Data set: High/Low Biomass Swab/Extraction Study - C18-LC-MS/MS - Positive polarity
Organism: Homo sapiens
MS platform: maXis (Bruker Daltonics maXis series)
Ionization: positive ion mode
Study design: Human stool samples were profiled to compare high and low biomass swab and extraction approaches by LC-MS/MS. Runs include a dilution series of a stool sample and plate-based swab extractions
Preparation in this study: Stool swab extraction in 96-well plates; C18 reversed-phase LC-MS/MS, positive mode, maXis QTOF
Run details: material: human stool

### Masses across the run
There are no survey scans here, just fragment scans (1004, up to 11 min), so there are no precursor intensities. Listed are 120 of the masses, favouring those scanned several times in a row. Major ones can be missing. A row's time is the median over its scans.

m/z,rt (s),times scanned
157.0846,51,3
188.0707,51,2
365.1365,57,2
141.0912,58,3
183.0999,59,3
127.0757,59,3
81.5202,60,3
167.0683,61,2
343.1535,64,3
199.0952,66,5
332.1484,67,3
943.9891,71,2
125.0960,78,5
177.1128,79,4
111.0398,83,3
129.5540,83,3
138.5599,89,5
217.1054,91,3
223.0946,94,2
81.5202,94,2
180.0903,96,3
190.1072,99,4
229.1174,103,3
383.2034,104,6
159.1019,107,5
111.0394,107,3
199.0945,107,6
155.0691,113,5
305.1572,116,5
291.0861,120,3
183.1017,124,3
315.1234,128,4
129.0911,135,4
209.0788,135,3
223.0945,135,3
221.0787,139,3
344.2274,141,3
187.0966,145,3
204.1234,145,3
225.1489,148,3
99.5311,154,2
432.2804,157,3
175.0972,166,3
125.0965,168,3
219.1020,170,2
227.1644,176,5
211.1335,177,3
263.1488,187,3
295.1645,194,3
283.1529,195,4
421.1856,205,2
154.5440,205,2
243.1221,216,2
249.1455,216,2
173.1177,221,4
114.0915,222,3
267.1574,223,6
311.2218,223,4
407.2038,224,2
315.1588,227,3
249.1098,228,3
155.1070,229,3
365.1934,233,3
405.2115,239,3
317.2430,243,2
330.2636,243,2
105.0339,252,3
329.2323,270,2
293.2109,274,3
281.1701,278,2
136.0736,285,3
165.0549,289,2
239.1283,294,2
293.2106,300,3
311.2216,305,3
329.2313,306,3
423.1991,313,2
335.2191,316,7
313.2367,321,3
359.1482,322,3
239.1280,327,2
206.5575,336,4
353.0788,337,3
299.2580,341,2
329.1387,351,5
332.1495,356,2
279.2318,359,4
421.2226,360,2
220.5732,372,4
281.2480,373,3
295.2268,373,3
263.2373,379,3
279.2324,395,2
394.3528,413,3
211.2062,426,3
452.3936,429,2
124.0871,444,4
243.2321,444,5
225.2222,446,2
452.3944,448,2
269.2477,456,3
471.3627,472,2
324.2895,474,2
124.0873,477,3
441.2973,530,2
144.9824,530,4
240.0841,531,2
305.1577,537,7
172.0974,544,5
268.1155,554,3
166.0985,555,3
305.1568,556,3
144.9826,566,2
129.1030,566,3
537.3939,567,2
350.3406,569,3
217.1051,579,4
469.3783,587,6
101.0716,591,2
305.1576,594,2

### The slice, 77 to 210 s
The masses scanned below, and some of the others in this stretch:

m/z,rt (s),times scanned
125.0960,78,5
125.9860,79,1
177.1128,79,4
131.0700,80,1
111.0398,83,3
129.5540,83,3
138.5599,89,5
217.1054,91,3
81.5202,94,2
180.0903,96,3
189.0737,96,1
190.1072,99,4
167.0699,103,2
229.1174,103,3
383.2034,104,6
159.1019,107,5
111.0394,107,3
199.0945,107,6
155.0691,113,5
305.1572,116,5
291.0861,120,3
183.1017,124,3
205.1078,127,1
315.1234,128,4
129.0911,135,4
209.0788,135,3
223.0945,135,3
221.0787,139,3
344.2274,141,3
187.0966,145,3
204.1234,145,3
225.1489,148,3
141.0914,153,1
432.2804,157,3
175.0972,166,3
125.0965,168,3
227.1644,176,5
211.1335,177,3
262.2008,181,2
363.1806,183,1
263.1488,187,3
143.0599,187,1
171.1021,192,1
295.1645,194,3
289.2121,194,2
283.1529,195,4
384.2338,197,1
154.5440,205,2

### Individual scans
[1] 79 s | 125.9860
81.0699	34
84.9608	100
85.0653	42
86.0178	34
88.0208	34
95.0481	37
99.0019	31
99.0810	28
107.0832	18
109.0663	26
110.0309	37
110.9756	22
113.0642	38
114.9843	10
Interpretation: No formula scored well. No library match.

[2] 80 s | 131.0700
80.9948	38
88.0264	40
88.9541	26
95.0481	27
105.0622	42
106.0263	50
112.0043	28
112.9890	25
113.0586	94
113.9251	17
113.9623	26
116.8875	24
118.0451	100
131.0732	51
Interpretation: Neutral losses: H2O to 113.0586, 2 H2O to 95.0481. No formula scored well. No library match.

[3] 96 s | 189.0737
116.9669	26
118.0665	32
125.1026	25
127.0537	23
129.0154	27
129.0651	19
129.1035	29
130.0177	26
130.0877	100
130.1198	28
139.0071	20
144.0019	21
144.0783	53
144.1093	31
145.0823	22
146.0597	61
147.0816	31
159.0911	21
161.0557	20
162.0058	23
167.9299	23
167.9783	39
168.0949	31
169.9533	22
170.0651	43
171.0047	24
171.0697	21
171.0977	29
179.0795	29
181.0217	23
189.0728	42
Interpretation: No formula scored well. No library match.

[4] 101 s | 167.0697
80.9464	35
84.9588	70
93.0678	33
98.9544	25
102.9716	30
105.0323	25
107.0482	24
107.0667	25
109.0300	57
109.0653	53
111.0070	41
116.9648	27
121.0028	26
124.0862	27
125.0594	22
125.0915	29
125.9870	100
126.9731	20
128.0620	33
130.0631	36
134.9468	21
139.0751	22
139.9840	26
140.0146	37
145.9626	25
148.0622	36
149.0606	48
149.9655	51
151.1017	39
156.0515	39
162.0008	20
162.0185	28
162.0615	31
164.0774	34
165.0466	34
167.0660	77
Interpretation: Neutral losses: CO to 139.0751, C2H2O to 125.0594, C4H8 to 111.0070, C2H4O2 to 107.0482. No formula scored well. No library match.

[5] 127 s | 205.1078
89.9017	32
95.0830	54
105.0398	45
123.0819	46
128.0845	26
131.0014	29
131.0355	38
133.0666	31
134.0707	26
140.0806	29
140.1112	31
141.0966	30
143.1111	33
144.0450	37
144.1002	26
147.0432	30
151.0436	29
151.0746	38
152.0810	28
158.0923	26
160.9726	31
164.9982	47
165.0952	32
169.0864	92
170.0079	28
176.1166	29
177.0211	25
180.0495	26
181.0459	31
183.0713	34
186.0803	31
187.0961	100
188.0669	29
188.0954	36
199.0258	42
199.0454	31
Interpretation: Ion formula probably C9H17O5+. Much of the strong signal is not assigned to this ion.

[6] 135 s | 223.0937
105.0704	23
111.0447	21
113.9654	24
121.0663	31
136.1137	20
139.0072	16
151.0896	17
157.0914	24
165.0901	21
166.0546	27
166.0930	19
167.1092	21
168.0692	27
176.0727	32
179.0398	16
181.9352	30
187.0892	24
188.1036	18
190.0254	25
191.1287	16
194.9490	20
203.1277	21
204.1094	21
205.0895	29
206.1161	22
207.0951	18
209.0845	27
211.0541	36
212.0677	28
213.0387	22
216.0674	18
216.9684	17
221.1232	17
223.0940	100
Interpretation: The ion is C10H16NaO4+. Another ion of the same compound would help confirm this. Much of the strong signal is not assigned to this ion.

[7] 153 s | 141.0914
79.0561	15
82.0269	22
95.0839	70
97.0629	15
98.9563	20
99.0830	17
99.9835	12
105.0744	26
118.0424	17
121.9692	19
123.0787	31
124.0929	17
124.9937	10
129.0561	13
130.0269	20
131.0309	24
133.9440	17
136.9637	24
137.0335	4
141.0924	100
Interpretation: Ion formula probably C8H13O2+.

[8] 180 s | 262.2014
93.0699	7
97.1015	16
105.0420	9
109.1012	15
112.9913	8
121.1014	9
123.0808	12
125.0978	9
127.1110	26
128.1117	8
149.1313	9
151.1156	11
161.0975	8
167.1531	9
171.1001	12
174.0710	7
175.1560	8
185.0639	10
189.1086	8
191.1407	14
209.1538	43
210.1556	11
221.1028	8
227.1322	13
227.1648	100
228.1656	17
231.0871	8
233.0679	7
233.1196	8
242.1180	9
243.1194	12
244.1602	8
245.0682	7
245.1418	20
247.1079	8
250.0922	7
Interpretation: Ion formula probably C13H28NO4+.
Peaks:
  93.0699 = C7H9+
  97.1015 = C7H13+
  109.1012 = C8H13+
  121.1014 = C9H13+
  123.0808 = C8H11O+
  127.1110 = C8H15O+
  149.1313 = C11H17+
  209.1538 = C13H21O2+ (2 H2O + NH3 lost)
  227.1648 = C13H23O3+ (H2O + NH3 lost)

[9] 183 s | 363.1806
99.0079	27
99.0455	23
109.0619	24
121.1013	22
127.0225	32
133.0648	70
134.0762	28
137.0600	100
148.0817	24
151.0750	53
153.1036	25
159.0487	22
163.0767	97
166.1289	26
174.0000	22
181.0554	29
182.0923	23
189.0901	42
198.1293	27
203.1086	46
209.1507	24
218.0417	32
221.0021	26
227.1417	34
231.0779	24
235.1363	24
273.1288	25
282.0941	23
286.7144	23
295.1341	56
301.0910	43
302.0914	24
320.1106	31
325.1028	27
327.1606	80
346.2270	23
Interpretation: Likely formula C20H26O6 ([M+H]+, ion C20H27O6+).
Chance of each structure for C20H26O6 [M+H]+:
  Tetrahydrodehydrodiconiferyl alcohol, COc1cc(CC(CO)c2cc(CCCO)cc(OC)c2O)ccc1O, p=0.13
  Secoisolariciresinol, COc1cc(CC(CO)C(CO)Cc2ccc(O)c(OC)c2)ccc1O, p=0.12
  COc1cc(CC(CO)C(CO)Cc2ccc(O)c(CO)c2)ccc1O, p=0.03
  something else, p=0.72
Peaks:
  99.0079 = C4H3O3+
  99.0455 = C5H7O2+
  121.1013 = C9H13+
  133.0648 = C9H9O+
  137.0600 = C8H9O2+
  151.0750 = C9H11O2+
  163.0767 = C10H11O2+
  189.0901 = C12H13O2+
  203.1086 = C13H15O2+
  227.1417 = C16H19O+
  273.1288 = C20H17O+
  295.1341 = C19H19O3+
  327.1606 = C20H23O4+ (2 H2O lost)

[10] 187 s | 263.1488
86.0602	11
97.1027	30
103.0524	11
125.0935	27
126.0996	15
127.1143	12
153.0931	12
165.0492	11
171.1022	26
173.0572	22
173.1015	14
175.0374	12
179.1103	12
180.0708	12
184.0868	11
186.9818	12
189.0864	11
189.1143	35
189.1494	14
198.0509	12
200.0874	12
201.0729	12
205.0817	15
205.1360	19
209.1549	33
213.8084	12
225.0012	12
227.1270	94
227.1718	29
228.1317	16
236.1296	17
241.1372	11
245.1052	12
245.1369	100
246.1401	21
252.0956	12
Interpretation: A weak lead: MG 9:1;O2, C12H22O6, [M+H]+. Much of the strong signal is not assigned to this ion.

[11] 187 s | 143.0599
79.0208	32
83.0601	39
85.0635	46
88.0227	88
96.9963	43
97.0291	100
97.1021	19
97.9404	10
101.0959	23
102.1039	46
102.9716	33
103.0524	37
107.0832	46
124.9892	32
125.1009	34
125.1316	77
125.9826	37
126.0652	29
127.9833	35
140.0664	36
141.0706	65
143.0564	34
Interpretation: Neutral losses: HCl to 107.0832. No formula scored well. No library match.

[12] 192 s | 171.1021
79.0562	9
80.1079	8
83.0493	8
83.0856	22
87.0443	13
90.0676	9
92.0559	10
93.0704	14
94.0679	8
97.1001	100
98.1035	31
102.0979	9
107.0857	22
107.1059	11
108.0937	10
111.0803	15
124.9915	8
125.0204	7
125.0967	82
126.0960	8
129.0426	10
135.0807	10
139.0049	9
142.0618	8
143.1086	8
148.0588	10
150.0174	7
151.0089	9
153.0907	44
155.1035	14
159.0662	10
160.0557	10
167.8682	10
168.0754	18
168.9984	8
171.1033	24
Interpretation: The ion is C9H15O3+.
Peaks:
  83.0493 = C5H7O+ (C4H8O2 lost)
  83.0856 = C6H11+ (C3H4O3 lost)
  87.0443 = C4H7O2+ (C5H8O lost)
  93.0704 = C7H9+ (C2H6O3 lost)
  97.1001 = C7H13+ (C2H2O3 lost)
  107.0857 = C8H11+ (CH2O2 + H2O lost)
  111.0803 = C7H11O+ (C2H4O2 lost)
  125.0967 = C8H13O+ (CH2O2 lost)
  135.0807 = C9H11O+ (2 H2O lost)
  153.0907 = C9H13O2+ (H2O lost)
  171.1033 = precursor

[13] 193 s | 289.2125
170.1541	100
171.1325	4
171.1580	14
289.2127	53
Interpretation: Formula candidates: C14H29N2O4+, score 0.18. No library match.

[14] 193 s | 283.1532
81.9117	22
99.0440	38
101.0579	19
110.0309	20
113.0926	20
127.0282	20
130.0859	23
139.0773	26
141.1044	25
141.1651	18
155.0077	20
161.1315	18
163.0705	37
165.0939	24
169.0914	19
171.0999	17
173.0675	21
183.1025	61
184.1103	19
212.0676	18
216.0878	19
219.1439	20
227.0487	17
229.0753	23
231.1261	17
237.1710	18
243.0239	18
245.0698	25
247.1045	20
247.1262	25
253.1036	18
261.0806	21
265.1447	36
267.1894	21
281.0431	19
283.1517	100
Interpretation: Ion formula probably C15H23O5+. A better scan would help confirm this. Much of the strong signal is not assigned to this ion.

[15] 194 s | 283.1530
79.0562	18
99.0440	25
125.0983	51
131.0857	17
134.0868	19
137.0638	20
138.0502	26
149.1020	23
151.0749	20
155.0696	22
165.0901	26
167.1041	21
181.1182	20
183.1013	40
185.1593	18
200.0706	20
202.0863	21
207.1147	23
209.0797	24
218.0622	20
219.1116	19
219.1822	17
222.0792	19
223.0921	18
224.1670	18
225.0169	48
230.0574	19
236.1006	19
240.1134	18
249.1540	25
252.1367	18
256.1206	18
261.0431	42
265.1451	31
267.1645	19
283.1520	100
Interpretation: Ion formula probably C15H23O5+. A better scan would help confirm this. Much of the strong signal is not assigned to this ion.

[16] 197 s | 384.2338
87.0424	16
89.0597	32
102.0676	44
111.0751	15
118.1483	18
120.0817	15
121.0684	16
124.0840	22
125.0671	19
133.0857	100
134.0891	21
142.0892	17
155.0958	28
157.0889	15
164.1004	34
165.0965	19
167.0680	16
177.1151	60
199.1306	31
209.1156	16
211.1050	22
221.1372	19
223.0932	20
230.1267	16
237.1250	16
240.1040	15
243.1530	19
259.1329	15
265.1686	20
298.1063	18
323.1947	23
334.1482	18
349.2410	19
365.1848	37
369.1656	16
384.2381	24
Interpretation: Low-mass fragments fit 120.0817 C8H10N+, 89.0597 C4H9O2+. Often a marker: 120.0817 (phenylalanine immonium), 89.0597 (polyethylene glycol unit); isomers are possible. No formula scored well. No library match.

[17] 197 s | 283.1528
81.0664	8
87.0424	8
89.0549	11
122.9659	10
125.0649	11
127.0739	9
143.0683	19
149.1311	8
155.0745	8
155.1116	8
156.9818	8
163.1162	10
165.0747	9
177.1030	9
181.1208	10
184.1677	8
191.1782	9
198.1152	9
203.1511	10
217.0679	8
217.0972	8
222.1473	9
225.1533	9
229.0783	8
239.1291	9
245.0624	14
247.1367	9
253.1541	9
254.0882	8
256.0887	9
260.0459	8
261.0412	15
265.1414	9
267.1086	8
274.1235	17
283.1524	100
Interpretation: Ion formula probably C15H23O5+. A better scan would help confirm this.

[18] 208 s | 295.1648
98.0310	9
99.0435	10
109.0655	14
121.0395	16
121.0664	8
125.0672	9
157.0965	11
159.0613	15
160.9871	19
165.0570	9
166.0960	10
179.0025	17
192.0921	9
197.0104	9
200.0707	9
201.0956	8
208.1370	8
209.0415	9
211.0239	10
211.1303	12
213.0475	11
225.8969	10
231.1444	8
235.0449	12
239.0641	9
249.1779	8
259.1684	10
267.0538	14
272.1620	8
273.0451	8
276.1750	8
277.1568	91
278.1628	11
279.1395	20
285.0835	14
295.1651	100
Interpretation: Formula candidates: C15H23N2O4+, score 0.71. The first would be C15H22N2O4 as [M+H]+. Under C15H23N2O4+: fragment formulas: 277.1568 C15H21N2O3+, 200.0707 C12H10NO2+, 157.0965 C7H13N2O2+, 121.0664 C8H9O+, 121.0395 C6H5N2O+, 109.0655 C7H9O+, 99.0435 C5H7O2+. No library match.

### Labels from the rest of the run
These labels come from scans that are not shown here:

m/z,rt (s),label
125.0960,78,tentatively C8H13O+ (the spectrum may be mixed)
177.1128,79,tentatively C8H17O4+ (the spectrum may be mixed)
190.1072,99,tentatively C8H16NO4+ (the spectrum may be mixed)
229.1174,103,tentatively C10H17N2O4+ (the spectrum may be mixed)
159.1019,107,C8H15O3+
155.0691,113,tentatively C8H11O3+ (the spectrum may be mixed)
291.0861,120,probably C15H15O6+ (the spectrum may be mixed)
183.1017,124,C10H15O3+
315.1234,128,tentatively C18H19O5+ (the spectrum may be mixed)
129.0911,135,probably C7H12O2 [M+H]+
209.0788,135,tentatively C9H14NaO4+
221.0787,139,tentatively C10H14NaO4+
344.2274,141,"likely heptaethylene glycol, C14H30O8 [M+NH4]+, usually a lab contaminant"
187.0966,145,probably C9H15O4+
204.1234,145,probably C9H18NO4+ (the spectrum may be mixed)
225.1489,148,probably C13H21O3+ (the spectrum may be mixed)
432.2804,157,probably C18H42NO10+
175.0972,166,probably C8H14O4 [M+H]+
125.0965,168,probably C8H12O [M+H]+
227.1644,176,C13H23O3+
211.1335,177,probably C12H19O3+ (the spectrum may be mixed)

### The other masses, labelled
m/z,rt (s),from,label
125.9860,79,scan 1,unassigned
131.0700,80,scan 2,unassigned
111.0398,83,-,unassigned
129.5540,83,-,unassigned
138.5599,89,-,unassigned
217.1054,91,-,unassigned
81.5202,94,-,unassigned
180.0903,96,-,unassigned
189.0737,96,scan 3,unassigned
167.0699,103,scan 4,unassigned
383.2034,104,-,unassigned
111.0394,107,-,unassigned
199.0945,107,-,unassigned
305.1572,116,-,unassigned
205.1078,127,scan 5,tentatively C9H17O5+ (the spectrum may be mixed)
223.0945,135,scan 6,probably C10H16NaO4+ (the spectrum may be mixed)
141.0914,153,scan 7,tentatively C8H13O2+
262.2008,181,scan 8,tentatively C13H28NO4+
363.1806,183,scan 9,probably C20H26O6 [M+H]+
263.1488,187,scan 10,"tentatively MG 9:1;O2, C12H22O6 [M+H]+ (the spectrum may be mixed)"
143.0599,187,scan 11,unassigned
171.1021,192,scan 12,C9H15O3+
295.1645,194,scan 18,unassigned
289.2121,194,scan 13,unassigned
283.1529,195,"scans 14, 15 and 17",tentatively C15H23O5+ (the spectrum may be mixed)
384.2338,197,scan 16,unassigned
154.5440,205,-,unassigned